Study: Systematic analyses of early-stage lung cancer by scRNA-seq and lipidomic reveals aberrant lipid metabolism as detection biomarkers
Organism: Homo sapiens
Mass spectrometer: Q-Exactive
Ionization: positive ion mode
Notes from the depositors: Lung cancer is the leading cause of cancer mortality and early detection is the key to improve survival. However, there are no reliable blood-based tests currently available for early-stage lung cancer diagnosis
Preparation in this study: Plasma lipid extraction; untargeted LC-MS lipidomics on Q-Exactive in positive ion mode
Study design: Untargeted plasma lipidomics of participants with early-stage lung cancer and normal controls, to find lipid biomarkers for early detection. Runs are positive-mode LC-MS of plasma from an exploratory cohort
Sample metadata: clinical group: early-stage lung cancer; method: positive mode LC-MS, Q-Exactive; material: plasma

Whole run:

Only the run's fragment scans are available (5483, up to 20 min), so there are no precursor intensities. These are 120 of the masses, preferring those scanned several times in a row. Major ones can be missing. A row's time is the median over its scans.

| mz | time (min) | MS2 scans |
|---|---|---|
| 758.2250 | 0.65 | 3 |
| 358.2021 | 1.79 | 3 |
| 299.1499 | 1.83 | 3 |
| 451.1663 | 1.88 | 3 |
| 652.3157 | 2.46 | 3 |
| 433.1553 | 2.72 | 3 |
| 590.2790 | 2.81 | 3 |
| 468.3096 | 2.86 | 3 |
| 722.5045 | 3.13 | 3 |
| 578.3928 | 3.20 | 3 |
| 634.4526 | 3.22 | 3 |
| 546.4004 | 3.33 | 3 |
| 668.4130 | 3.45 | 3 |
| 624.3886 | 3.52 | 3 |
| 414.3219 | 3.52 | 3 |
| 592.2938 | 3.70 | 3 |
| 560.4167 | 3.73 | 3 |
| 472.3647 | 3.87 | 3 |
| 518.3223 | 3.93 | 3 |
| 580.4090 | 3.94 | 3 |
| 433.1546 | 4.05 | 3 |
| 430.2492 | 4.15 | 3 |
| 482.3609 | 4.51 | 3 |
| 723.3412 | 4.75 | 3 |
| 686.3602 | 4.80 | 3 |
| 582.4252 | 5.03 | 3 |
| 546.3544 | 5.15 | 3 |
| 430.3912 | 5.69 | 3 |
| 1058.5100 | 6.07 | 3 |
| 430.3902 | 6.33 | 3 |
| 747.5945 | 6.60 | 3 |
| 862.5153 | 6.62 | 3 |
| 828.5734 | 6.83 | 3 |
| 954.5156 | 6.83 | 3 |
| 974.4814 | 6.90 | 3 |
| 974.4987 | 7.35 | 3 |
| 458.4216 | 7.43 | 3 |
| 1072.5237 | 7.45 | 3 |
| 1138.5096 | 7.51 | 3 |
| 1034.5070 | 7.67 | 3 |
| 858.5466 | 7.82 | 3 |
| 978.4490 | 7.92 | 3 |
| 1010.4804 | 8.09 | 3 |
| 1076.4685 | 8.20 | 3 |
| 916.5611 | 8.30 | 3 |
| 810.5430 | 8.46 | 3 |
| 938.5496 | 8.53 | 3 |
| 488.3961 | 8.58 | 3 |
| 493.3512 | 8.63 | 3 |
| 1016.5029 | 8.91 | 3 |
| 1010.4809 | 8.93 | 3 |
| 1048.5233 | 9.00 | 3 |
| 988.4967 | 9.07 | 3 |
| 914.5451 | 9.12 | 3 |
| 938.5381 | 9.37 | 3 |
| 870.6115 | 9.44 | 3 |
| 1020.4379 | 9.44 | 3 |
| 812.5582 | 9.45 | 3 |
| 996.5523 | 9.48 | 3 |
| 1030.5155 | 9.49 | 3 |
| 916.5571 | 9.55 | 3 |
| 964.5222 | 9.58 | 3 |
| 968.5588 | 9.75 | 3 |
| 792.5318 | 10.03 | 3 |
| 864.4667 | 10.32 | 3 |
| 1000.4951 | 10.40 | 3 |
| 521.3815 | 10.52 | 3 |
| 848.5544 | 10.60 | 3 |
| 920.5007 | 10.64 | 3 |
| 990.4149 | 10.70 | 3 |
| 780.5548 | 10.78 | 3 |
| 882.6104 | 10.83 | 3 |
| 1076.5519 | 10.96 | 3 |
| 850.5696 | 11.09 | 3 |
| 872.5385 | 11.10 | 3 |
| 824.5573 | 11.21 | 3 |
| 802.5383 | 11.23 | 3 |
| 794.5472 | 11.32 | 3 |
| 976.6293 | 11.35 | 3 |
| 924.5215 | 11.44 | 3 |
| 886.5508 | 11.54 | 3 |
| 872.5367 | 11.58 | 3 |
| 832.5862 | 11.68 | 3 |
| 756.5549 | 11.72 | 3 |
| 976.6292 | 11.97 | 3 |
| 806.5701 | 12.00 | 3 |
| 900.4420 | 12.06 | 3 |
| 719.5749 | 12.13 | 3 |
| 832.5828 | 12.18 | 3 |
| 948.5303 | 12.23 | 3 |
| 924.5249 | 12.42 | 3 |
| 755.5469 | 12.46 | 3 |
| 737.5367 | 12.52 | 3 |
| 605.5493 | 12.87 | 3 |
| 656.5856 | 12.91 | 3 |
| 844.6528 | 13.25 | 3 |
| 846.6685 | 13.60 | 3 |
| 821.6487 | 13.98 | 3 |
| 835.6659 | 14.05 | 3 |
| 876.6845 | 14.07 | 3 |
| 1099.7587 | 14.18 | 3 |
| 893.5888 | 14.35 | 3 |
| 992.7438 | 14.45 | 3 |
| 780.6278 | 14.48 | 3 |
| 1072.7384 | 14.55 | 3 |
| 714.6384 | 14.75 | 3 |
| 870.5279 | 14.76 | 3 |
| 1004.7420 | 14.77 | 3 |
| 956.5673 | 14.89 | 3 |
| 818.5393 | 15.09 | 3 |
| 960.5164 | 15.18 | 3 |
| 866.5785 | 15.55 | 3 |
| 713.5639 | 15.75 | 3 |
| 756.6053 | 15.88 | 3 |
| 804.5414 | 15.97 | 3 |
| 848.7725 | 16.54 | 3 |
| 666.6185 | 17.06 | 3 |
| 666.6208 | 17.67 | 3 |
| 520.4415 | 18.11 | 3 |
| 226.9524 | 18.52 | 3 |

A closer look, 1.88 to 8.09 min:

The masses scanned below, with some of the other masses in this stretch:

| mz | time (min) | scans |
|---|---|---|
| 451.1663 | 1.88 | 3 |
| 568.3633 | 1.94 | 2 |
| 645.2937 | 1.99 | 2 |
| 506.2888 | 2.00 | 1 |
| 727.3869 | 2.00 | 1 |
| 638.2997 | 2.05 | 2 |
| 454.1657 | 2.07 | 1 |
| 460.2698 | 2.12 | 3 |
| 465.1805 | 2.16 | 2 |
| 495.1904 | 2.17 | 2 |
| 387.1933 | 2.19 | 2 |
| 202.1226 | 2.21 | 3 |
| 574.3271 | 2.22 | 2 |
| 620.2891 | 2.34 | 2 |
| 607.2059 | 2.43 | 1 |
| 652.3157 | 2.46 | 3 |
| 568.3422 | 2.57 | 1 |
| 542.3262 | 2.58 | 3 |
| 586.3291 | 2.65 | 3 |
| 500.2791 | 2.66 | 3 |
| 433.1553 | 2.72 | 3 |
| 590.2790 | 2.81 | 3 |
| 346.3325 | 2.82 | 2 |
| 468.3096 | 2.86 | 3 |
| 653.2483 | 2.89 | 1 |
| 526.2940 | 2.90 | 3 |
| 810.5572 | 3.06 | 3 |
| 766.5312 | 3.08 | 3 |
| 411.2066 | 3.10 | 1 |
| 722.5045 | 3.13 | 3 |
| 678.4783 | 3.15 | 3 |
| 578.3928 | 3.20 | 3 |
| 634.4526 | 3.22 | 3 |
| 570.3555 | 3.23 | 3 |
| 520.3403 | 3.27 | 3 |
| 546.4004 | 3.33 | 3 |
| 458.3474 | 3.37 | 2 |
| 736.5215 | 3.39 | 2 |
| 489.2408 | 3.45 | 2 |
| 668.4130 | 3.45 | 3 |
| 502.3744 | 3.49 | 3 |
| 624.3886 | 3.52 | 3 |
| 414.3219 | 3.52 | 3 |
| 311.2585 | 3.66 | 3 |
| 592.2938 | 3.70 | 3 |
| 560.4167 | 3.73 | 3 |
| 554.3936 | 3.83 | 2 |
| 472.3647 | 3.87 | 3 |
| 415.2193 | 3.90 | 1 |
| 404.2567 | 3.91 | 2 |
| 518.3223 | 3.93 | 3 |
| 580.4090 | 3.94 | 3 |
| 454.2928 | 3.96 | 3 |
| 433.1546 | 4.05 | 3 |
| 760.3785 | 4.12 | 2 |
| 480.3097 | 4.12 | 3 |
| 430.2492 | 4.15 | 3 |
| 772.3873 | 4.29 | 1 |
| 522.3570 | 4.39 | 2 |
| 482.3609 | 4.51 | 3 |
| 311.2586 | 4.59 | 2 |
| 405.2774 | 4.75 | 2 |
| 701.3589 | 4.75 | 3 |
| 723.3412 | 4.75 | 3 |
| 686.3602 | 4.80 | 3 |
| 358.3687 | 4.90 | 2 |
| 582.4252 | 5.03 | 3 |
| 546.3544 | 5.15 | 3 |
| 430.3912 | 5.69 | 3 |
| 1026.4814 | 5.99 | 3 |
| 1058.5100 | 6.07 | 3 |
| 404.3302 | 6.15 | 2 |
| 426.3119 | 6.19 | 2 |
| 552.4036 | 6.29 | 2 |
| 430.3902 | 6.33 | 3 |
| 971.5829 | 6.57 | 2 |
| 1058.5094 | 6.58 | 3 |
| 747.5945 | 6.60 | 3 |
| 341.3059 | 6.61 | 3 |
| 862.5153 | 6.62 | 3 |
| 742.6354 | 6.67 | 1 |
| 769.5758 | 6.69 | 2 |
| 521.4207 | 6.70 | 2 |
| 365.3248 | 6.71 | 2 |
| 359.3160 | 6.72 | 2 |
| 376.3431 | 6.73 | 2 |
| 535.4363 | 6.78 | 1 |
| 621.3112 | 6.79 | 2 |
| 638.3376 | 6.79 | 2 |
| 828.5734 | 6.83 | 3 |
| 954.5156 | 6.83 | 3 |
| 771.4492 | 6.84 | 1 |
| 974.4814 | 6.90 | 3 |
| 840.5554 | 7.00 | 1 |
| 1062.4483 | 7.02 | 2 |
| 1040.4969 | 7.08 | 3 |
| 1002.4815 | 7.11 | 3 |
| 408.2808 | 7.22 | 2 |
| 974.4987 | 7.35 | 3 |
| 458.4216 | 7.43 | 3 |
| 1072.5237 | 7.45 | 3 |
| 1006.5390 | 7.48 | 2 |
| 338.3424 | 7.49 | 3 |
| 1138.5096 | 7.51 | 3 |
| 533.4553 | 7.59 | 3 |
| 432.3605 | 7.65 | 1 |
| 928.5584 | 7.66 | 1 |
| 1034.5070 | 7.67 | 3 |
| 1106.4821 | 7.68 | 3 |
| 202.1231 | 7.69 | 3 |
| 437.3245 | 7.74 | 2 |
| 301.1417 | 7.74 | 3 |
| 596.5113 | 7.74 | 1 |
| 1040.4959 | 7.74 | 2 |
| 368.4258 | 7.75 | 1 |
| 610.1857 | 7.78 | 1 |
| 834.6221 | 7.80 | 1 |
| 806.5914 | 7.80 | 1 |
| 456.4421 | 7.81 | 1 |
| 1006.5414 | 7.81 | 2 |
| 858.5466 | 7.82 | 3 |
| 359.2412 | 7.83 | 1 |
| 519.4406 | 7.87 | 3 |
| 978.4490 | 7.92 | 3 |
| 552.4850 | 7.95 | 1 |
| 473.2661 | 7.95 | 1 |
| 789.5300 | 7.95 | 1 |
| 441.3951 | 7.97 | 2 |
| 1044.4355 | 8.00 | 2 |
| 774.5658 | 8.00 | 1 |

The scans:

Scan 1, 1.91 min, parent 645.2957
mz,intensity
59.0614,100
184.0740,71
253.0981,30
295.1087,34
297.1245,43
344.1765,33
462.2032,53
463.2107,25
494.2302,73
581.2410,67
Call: Low-mass fragments fit 59.0614 C2H7N2+. No formula scored well. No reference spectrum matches.

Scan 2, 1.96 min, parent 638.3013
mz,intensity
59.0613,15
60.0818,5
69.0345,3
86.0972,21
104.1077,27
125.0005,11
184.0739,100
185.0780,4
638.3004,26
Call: Low-mass fragments fit 104.1077 C5H14NO+, 86.0972 C5H12N+, 60.0818 C3H10N+, 59.0613 C2H7N2+. No formula scored well. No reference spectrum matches.

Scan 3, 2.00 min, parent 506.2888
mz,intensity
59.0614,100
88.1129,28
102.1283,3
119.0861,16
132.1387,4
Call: Low-mass fragments fit 119.0861 C9H11+, 88.1129 C5H14N+, 59.0614 C2H7N2+. No formula scored well. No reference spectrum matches.

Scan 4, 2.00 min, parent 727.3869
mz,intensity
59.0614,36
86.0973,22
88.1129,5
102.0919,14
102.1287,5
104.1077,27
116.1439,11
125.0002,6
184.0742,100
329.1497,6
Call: Low-mass fragments fit 116.1439 C7H18N+, 104.1077 C5H14NO+, 86.0973 C5H12N+, 59.0614 C2H7N2+. No formula scored well. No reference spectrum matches.

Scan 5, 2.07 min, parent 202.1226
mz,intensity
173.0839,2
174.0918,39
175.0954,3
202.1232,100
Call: Tentatively 6-ethoxy-2,4-dimethylquinoline, CCOc1ccc2nc(C)cc(C)c2c1 (C13H15NO, [M+H]+).
Structure candidates for C13H15NO [M+H]+, most likely first: 6-ethoxy-2,4-dimethylquinoline, CCOc1ccc2nc(C)cc(C)c2c1 (0.66); none of these (0.34)
Peak assignments: 174.0918 = C11H12NO+ (C2H4 lost); 202.1232 = C13H16NO+ precursor

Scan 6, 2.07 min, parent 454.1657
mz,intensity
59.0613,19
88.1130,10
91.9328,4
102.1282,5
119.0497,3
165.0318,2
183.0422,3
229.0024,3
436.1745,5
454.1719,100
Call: Low-mass fragments fit 102.1282 C6H16N+, 88.1130 C5H14N+, 59.0613 C2H7N2+. No formula scored well. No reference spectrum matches.

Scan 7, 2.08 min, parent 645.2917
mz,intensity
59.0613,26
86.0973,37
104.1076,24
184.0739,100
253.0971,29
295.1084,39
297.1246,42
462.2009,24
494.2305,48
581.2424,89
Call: Low-mass fragments fit 104.1076 C5H14NO+, 86.0973 C5H12N+, 59.0613 C2H7N2+. No formula scored well. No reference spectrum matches.

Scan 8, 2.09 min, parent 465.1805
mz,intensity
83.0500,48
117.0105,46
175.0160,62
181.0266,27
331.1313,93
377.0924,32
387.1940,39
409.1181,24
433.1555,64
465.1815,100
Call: Tentative composition C20H35O8P2+. This ion alone may not settle the call.
Peak assignments: 83.0500 = C5H7O+; 175.0160 = C6H8O4P+; 181.0266 = C5H10O5P+; 377.0924 = C15H23O7P2+ (C5H12O lost); 409.1181 = C16H27O8P2+ (C4H8 lost); 433.1555 = C19H31O7P2+ (CH4O lost); 465.1815 = C20H35O8P2+ precursor

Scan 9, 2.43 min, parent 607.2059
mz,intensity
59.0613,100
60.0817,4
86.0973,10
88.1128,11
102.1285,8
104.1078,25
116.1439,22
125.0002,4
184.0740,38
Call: Low-mass fragments fit 116.1439 C7H18N+, 104.1078 C5H14NO+, 102.1285 C6H16N+, 88.1128 C5H14N+, 86.0973 C5H12N+, 59.0613 C2H7N2+. No formula scored well. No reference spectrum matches.

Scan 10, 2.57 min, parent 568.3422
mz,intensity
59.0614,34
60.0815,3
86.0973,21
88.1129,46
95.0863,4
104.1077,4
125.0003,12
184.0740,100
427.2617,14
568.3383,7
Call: Level 3: LPC 22:6 | C30H50NO7P | [M+H]+.
Peak assignments: 86.0973 = C5H12N+; 88.1129 = C5H14N+; 104.1077 = C5H14NO+; 125.0003 = C2H6O4P+; 427.2617 = C23H40O5P+; 568.3383 = C30H51NO7P+ precursor

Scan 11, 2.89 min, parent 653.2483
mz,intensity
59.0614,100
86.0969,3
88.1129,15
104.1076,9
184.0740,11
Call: Low-mass fragments fit 104.1076 C5H14NO+, 88.1129 C5H14N+, 59.0614 C2H7N2+. No formula scored well. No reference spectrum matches.

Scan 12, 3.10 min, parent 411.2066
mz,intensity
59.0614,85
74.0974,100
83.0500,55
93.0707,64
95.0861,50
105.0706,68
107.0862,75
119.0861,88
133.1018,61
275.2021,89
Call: Low-mass fragments fit 133.1018 C10H13+, 119.0861 C9H11+, 107.0862 C8H11+, 105.0706 C8H9+, 95.0861 C7H11+, 93.0707 C7H9+, 74.0974 C4H12N+, 59.0614 C2H7N2+. Candidate ion formulas, none certain: C19H31N4O4S+, score 0.09. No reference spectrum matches.

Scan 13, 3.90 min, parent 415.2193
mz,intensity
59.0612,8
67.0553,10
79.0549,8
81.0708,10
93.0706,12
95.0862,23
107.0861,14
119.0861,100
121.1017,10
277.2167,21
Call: Low-mass fragments fit 121.1017 C9H13+, 119.0861 C9H11+, 107.0861 C8H11+, 95.0862 C7H11+, 93.0706 C7H9+, 81.0708 C6H9+, 79.0549 C6H7+, 67.0553 C5H7+, 59.0612 C2H7N2+. No formula scored well. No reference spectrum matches.

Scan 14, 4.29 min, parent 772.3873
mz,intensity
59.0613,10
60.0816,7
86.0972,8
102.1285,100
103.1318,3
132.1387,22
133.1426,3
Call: Low-mass fragments fit 132.1387 C7H18NO+, 102.1285 C6H16N+, 86.0972 C5H12N+, 60.0816 C3H10N+, 59.0613 C2H7N2+. No formula scored well. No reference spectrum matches.

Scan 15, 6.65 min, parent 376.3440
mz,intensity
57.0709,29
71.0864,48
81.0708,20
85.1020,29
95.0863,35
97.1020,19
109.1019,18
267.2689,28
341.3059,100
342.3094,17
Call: [M+NH4]+ of C21H42O4. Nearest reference: MG 18:0; the fit is partial.
Peak assignments: 71.0864 = C5H11+; 81.0708 = C6H9+; 85.1020 = C6H13+; 95.0863 = C7H11+; 97.1020 = C7H13+; 109.1019 = C8H13+; 267.2689 = C18H35O+; 341.3059 = C21H41O3+ (H2O + NH3 lost)

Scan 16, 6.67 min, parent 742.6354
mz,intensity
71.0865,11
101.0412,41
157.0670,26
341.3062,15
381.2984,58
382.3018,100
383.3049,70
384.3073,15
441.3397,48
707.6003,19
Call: The ion is best explained as C47H84NO5+.
Peak assignments: 71.0865 = C5H11+; 157.0670 = C11H9O+; 341.3062 = C21H41O3+; 441.3397 = C29H45O3+; 707.6003 = C47H79O4+ (H2O + NH3 lost)

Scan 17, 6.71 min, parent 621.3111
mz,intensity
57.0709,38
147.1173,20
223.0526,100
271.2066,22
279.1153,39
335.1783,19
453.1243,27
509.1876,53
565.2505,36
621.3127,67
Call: Composition C33H51O7P2+; not identified further. Class: Benzene and substituted derivatives.
Peak assignments: 57.0709 = C4H9+; 147.1173 = C11H15+; 271.2066 = C19H27O+; 453.1243 = C21H27O7P2+; 509.1876 = C25H35O7P2+; 565.2505 = C29H43O7P2+ (C4H8 lost); 621.3127 = C33H51O7P2+ precursor

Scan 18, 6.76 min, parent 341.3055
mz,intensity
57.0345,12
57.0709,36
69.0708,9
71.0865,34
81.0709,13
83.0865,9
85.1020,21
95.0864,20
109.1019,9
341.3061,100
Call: Composition C21H41O3+; not identified further. Class: Glycerolipids. May be an in-source fragment.
Peak assignments: 57.0345 = C3H5O+; 57.0709 = C4H9+; 69.0708 = C5H9+; 71.0865 = C5H11+; 81.0709 = C6H9+; 83.0865 = C6H11+; 85.1020 = C6H13+; 95.0864 = C7H11+; 109.1019 = C8H13+; 341.3061 = C21H41O3+ precursor

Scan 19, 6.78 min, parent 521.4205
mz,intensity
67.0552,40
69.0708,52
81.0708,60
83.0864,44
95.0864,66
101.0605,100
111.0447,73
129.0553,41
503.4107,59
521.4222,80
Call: Level 4: C32H57O5+.
Peak assignments: 67.0552 = C5H7+; 69.0708 = C5H9+; 81.0708 = C6H9+; 83.0864 = C6H11+; 95.0864 = C7H11+; 101.0605 = C5H9O2+; 111.0447 = C6H7O2+; 129.0553 = C6H9O3+; 503.4107 = C32H55O4+ (H2O lost); 521.4222 = C32H57O5+ precursor

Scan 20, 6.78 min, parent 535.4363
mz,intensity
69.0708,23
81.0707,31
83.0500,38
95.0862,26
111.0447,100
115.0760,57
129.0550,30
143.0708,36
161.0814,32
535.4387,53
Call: Formula only (level 4): ion C33H59O5+; adduct uncertain.
Peak assignments: 69.0708 = C5H9+; 81.0707 = C6H9+; 83.0500 = C5H7O+; 95.0862 = C7H11+; 111.0447 = C6H7O2+; 115.0760 = C6H11O2+; 129.0550 = C6H9O3+; 143.0708 = C7H11O3+; 161.0814 = C7H13O4+; 535.4387 = C33H59O5+ precursor

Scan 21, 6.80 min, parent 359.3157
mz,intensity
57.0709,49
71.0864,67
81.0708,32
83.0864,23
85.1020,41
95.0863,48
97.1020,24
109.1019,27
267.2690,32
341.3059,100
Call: Comes out with scan 15, and the two masses fit one molecule, C21H42O4, as [M+NH4]+ there and [M+H]+ here. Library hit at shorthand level: MG 18:0 | C21H42O4 | [M+H]+. (monoacylglycerol).
Peak assignments: 57.0709 = C4H9+; 71.0864 = C5H11+; 81.0708 = C6H9+; 83.0864 = C6H11+; 85.1020 = C6H13+; 95.0863 = C7H11+; 97.1020 = C7H13+; 109.1019 = C8H13+; 267.2690 = C18H35O+ (C3H8O3 lost); 341.3059 = C21H41O3+ (H2O lost)

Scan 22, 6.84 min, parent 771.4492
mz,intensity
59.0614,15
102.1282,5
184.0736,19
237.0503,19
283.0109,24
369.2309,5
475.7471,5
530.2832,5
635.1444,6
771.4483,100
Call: Low-mass fragments fit 102.1282 C6H16N+, 59.0614 C2H7N2+. No formula scored well. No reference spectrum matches.

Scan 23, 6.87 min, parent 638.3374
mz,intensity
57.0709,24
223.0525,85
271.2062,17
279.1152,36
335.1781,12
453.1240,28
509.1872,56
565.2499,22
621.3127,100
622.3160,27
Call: Tentatively CC(C)(C)c1ccc(OP2OCC3(CO2)COP(=O)(Oc2ccc(C(C)(C)C)cc2C(C)(C)C)OC3)c(C(C)(C)C)c1 (C33H50O7P2, [M+NH4]+).
Structure candidates for C33H50O7P2 [M+NH4]+, most likely first: CC(C)(C)c1ccc(OP2OCC3(CO2)COP(=O)(Oc2ccc(C(C)(C)C)cc2C(C)(C)C)OC3)c(C(C)(C)C)c1 (0.55); none of these (0.45)
Peak assignments: 57.0709 = C4H9+; 271.2062 = C19H27O+; 453.1240 = C21H27O7P2+; 509.1872 = C25H35O7P2+; 565.2499 = C29H43O7P2+ (C4H11N lost); 621.3127 = C33H51O7P2+ (NH3 lost)

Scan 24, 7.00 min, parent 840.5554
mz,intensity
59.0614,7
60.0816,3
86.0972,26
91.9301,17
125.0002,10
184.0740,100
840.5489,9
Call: The ion is best explained as C49H79NO8P+.
Peak assignments: 86.0972 = C5H12N+; 125.0002 = C2H6O4P+

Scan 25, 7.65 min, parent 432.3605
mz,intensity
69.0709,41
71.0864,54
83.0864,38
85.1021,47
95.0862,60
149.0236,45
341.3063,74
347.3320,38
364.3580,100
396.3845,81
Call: Mass differences fit HCl to 396.3845. Low-mass fragments fit 95.0862 C7H11+, 85.1021 C6H13+, 83.0864 C6H11+, 71.0864 C5H11+, 69.0709 C5H9+. No formula scored well. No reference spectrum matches.

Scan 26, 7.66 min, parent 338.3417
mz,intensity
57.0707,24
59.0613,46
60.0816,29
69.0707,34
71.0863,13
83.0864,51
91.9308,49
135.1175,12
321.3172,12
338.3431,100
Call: Likely formula C22H43NO ([M+H]+, ion C22H44NO+).
Peak assignments: 57.0707 = C4H9+; 60.0816 = C3H10N+; 69.0707 = C5H9+; 71.0863 = C5H11+; 83.0864 = C6H11+; 135.1175 = C10H15+; 321.3172 = C22H41O+ (NH3 lost); 338.3431 = C22H44NO+ precursor

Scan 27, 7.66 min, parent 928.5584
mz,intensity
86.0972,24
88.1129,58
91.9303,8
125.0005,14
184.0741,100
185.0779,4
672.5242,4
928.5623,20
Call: Low-mass fragments fit 88.1129 C5H14N+, 86.0972 C5H12N+. No formula scored well. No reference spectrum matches.

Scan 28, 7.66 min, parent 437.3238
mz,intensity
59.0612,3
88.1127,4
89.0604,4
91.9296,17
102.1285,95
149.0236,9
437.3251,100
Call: Low-mass fragments fit 102.1285 C6H16N+. No formula scored well. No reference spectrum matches.

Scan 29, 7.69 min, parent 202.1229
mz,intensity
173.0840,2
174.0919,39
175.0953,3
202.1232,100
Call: Tentatively 6-ethoxy-2,4-dimethylquinoline, CCOc1ccc2nc(C)cc(C)c2c1 (C13H15NO, [M+H]+). Class: Quinolines and derivatives.
Structure candidates for C13H15NO [M+H]+, most likely first: 6-ethoxy-2,4-dimethylquinoline, CCOc1ccc2nc(C)cc(C)c2c1 (0.67); none of these (0.33)
Peak assignments: 174.0919 = C11H12NO+ (C2H4 lost); 202.1232 = C13H16NO+ precursor

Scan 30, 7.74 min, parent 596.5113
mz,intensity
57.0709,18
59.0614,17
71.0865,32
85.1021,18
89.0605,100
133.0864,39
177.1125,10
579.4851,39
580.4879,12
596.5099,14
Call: [M+NH4]+ of C32H66O8; a weak lead is CCCCCCCCCCCCCCCCCCOCCOCCOCCOCCOCCOCCOCCO or something close to it. Class: Organooxygen compounds.
Peak assignments: 57.0709 = C4H9+; 71.0865 = C5H11+; 85.1021 = C6H13+; 579.4851 = C32H67O8+ (NH3 lost); 596.5099 = C32H70NO8+ precursor

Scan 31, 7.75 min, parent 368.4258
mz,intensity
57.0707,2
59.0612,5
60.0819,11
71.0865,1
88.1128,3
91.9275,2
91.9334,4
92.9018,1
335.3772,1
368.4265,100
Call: [M]+ of C25H54N; a weak lead is docosyl(trimethyl)azanium, CCCCCCCCCCCCCCCCCCCCCC[N+](C)(C)C or something close to it.

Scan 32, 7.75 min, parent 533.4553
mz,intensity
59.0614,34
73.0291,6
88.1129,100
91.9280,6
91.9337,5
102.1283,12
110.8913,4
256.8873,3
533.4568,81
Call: Low-mass fragments fit 102.1283 C6H16N+, 88.1129 C5H14N+, 73.0291 C3H5O2+, 59.0614 C2H7N2+. No formula scored well. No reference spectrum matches.

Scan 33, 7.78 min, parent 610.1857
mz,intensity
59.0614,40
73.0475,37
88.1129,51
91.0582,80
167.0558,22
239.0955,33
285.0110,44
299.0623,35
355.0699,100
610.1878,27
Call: Likely siloxane background ion.

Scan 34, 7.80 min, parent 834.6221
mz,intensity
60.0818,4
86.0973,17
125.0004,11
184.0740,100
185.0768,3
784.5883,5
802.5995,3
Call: Likely formula C45H88NO10P ([M+H]+, ion C45H89NO10P+). Class: Glycerophospholipids. A better scan would help confirm this.
Peak assignments: 86.0973 = C5H12N+; 125.0004 = C2H6O4P+; 784.5883 = C44H83NO8P+

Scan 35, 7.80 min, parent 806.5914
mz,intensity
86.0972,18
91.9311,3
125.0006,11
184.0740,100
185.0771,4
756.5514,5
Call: Tentatively the lipid PC 35:1;O2 (C43H84NO10P, [M+H]+).
Peak assignments: 86.0972 = C5H12N+; 125.0006 = C2H6O4P+

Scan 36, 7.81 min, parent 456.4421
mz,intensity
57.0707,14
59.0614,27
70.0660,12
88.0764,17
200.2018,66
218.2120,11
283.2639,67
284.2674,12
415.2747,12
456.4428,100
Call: Tentative composition C28H58NO3+.
Peak assignments: 57.0707 = C4H9+; 200.2018 = C12H26NO+; 218.2120 = C12H28NO2+; 283.2639 = C18H35O2+; 456.4428 = C28H58NO3+ precursor

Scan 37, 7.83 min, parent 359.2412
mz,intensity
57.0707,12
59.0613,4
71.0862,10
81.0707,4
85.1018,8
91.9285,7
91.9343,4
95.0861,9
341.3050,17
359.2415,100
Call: Likely formula C17H36O6 ([M+Na]+, ion C17H36NaO6+). Class: Organooxygen compounds. This ion alone may not settle the call.
Peak assignments: 57.0707 = C4H9+; 71.0862 = C5H11+; 81.0707 = C6H9+; 85.1018 = C6H13+; 95.0861 = C7H11+; 359.2415 = C17H36NaO6+ precursor

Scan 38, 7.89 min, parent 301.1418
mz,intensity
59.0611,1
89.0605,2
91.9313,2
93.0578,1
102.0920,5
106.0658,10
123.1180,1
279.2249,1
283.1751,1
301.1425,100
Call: Low-mass fragments fit 123.1180 C9H15+, 106.0658 C7H8N+, 89.0605 C4H9O2+, 59.0611 C2H7N2+. No formula scored well. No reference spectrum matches.

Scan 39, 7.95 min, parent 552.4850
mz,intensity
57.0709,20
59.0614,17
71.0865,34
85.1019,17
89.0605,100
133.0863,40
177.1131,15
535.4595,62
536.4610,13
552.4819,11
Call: [M+NH4]+ of C30H62O7; a weak lead is CCCCCCCCCCCCCCCCCCOCCOCCOCCOCCOCCOCCO or something close to it. Class: Organooxygen compounds.
Peak assignments: 57.0709 = C4H9+; 71.0865 = C5H11+; 85.1019 = C6H13+; 535.4595 = C30H63O7+ (NH3 lost); 552.4819 = C30H66NO7+ precursor

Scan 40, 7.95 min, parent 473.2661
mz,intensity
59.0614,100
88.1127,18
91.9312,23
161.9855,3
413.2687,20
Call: Low-mass fragments fit 88.1127 C5H14N+, 59.0614 C2H7N2+. Candidate ion formulas, none certain: C26H37N2O6+, score 0.17. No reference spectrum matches.

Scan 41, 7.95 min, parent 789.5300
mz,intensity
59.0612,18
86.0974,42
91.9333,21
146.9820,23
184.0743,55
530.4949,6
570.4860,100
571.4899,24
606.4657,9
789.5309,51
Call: Low-mass fragments fit 86.0974 C5H12N+, 59.0612 C2H7N2+. No formula scored well. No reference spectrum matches.

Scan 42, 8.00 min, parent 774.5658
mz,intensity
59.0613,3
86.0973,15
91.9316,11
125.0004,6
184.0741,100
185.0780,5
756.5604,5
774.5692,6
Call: Likely formula C42H80NO9P ([M+H]+, ion C42H81NO9P+). Class: Glycerophospholipids.
Peak assignments: 86.0973 = C5H12N+; 125.0004 = C2H6O4P+; 756.5604 = C42H79NO8P+ (H2O lost); 774.5692 = C42H81NO9P+ precursor

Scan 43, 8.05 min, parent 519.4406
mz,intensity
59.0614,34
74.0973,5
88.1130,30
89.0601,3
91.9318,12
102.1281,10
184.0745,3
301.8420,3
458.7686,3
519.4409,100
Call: Composition C31H60NaO4+; not identified further. This ion alone may not settle the call.

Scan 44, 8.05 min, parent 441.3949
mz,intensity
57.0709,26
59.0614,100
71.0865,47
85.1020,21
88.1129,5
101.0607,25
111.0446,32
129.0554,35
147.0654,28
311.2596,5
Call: Likely formula C27H52O4 ([M+H]+, ion C27H53O4+). Class: Fatty Acyls.
Structure candidates for C27H52O4 [M+H]+, most likely first: CCCCCCCCCCCCCOC(=O)CCCCC(=O)OCCCCCCCC (in silico) (0.14); none of these (0.86)
Peak assignments: 57.0709 = C4H9+; 71.0865 = C5H11+; 85.1020 = C6H13+; 101.0607 = C5H9O2+; 111.0446 = C6H7O2+; 129.0554 = C6H9O3+; 147.0654 = C6H11O4+; 311.2596 = C19H35O3+

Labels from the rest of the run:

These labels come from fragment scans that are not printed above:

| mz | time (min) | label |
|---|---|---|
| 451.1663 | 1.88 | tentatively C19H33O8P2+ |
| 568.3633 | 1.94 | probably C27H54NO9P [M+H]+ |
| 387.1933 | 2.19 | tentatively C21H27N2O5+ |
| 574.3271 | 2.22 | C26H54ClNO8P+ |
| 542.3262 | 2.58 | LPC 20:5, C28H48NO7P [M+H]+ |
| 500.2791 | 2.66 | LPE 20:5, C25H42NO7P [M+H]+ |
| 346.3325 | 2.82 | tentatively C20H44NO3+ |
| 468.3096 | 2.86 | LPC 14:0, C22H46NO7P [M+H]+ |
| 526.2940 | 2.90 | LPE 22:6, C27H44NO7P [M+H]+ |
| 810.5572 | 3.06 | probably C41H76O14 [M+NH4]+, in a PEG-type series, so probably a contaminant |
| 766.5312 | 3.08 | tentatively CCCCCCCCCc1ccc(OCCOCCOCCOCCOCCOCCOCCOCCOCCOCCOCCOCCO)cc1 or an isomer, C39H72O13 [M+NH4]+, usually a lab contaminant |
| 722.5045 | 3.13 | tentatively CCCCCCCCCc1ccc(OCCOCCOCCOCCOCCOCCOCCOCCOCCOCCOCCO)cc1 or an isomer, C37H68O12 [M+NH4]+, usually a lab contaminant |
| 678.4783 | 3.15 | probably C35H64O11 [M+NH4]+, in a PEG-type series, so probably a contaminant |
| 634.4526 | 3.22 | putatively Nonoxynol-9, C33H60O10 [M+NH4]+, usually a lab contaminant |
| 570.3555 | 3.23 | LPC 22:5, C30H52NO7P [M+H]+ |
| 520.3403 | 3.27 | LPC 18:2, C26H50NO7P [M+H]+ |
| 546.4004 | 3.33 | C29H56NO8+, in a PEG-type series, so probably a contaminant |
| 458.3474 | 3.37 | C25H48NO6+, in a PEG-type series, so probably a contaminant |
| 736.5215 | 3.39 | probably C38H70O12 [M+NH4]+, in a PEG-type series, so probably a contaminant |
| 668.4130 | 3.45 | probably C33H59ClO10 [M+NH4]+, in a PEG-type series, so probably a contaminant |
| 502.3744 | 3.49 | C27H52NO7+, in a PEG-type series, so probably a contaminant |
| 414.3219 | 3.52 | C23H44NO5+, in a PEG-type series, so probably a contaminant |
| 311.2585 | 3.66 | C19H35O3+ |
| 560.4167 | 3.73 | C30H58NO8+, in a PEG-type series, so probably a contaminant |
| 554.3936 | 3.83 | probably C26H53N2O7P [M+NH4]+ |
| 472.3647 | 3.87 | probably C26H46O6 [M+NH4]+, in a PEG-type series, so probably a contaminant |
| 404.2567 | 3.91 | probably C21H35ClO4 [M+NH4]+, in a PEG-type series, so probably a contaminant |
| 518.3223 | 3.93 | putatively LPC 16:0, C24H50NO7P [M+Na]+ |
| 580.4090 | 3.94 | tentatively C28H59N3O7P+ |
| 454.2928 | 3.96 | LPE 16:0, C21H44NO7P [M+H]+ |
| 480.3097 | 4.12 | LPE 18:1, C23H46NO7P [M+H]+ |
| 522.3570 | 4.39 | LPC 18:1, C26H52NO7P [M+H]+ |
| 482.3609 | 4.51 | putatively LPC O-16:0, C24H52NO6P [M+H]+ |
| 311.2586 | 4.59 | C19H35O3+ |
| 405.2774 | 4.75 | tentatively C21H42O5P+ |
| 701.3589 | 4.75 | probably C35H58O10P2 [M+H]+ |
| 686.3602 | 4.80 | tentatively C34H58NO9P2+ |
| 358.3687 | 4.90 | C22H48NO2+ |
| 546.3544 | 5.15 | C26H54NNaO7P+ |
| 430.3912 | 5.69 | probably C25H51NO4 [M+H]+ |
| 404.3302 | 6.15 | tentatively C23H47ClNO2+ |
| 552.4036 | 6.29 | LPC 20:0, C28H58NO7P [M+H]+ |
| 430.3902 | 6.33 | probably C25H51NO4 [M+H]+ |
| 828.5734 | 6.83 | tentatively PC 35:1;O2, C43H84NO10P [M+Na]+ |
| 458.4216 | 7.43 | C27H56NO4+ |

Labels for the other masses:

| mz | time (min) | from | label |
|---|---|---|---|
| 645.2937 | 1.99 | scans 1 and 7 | unlabelled |
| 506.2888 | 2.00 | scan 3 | unlabelled |
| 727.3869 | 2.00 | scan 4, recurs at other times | unlabelled (perhaps background, or a peak's tail) |
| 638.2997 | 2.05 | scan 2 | unlabelled |
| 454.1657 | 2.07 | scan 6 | unlabelled |
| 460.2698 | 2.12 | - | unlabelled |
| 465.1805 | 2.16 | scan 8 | tentatively C20H35O8P2+ |
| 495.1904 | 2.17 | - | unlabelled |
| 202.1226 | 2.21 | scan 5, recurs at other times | tentatively 6-ethoxy-2,4-dimethylquinoline, C13H15NO [M+H]+ (perhaps background, or a peak's tail) |
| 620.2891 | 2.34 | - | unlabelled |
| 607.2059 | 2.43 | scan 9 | unlabelled |
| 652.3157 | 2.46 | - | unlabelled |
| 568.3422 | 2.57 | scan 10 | LPC 22:6, C30H50NO7P [M+H]+ |
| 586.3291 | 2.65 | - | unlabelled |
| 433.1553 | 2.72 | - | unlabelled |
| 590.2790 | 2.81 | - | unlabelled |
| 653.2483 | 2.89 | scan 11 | unlabelled |
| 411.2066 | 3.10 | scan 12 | unlabelled |
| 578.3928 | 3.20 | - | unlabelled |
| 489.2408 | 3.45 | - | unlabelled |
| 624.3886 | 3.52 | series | likely a PEG-type polymer or detergent, in a series 44.026 Da apart in neutral mass |
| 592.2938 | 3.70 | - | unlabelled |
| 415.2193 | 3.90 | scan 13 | unlabelled |
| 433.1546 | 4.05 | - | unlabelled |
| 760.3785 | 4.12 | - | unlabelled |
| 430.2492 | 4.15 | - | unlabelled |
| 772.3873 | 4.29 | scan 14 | unlabelled |
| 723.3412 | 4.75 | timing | probably [M+Na]+ of the molecule that gives 701.3589 (C35H58O10P2) |
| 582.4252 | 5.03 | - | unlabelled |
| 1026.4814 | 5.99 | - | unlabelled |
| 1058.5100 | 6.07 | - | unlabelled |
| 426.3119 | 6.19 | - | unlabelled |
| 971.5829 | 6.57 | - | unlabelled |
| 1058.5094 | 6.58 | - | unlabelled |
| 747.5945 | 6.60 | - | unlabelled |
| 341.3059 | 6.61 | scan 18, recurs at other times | C21H41O3+ (perhaps background, or a peak's tail) |
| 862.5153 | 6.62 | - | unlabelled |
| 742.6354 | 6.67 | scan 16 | C47H84NO5+ |
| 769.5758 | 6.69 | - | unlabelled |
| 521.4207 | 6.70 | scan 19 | C32H57O5+ |
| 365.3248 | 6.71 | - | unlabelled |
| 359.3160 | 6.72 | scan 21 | putatively MG 18:0, C21H42O4 [M+H]+ |
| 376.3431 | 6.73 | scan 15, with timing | probably [M+NH4]+ of the molecule that gives 359.3160 (putatively MG 18:0) |
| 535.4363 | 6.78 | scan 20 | C33H59O5+ |
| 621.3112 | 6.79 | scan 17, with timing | probably [M+H]+ of the molecule that gives 638.3376 (C33H50O7P2), usually a lab contaminant |
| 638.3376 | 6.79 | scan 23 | tentatively CC(C)(C)c1ccc(OP2OCC3(CO2)COP(=O)(Oc2ccc(C(C)(C)C)cc2C(C)(C)C)OC3)c(C(C)(C)C)c1, C33H50O7P2 [M+NH4]+, usually a lab contaminant |
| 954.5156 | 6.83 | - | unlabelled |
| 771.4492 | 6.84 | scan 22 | unlabelled |
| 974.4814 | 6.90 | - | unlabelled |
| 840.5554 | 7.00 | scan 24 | C49H79NO8P+ |
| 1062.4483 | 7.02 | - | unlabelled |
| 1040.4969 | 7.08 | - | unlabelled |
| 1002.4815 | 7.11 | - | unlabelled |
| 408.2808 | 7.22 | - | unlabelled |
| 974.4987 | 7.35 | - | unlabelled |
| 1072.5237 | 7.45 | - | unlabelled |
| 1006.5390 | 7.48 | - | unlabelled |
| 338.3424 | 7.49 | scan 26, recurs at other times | probably C22H43NO [M+H]+ (perhaps background, or a peak's tail) |
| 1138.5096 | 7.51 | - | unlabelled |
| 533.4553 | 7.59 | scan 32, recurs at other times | unlabelled (perhaps background, or a peak's tail) |
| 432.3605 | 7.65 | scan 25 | unlabelled |
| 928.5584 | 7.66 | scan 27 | unlabelled |
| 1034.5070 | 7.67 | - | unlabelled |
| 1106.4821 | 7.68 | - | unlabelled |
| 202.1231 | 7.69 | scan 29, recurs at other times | tentatively 6-ethoxy-2,4-dimethylquinoline, C13H15NO [M+H]+ (perhaps background, or a peak's tail) |
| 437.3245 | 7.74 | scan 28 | unlabelled |
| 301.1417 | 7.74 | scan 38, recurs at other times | unlabelled (perhaps background, or a peak's tail) |
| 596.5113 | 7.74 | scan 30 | tentatively CCCCCCCCCCCCCCCCCCOCCOCCOCCOCCOCCOCCOCCO or an isomer, C32H66O8 [M+NH4]+, usually a lab contaminant |
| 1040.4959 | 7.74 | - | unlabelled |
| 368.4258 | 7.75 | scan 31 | tentatively docosyl(trimethyl)azanium or an isomer, C25H54N [M]+, usually a lab contaminant |
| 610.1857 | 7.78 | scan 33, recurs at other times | probably a siloxane background ion (perhaps background, or a peak's tail) |
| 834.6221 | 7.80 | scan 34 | probably C45H88NO10P [M+H]+ |
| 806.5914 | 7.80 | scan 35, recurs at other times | tentatively PC 35:1;O2, C43H84NO10P [M+H]+ (perhaps background, or a peak's tail) |
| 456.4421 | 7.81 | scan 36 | tentatively C28H58NO3+ |
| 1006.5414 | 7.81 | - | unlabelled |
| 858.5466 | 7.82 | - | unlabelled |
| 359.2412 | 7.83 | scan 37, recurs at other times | probably C17H36O6 [M+Na]+ (perhaps background, or a peak's tail) |
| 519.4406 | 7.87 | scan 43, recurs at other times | probably C31H60NaO4+ (perhaps background, or a peak's tail) |
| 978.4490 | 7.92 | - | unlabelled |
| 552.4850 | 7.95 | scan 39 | tentatively CCCCCCCCCCCCCCCCCCOCCOCCOCCOCCOCCOCCO or an isomer, C30H62O7 [M+NH4]+, usually a lab contaminant |
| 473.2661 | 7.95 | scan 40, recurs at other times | unlabelled (perhaps background, or a peak's tail) |
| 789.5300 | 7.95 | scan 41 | unlabelled |
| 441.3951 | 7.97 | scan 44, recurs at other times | probably C27H52O4 [M+H]+ (perhaps background, or a peak's tail) |
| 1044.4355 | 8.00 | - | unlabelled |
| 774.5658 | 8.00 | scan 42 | probably C42H80NO9P [M+H]+ |

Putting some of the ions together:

- At 4.75 min, 2 masses probably come from one molecule, C35H58O10P2: 701.3589 [M+H]+ and 723.3412 [M+Na]+.
- At 6.72 min, 2 masses probably come from one molecule, putatively MG 18:0 (C21H42O4): 359.3160 [M+H]+ and 376.3431 [M+NH4]+.
- At 6.79 min, 2 masses probably come from one molecule, tentatively CC(C)(C)c1ccc(OP2OCC3(CO2)COP(=O)(Oc2ccc(C(C)(C)C)cc2C(C)(C)C)OC3)c(C(C)(C)C)c1 (C33H50O7P2), usually a lab contaminant: 638.3376 [M+NH4]+ and 621.3112 [M+H]+.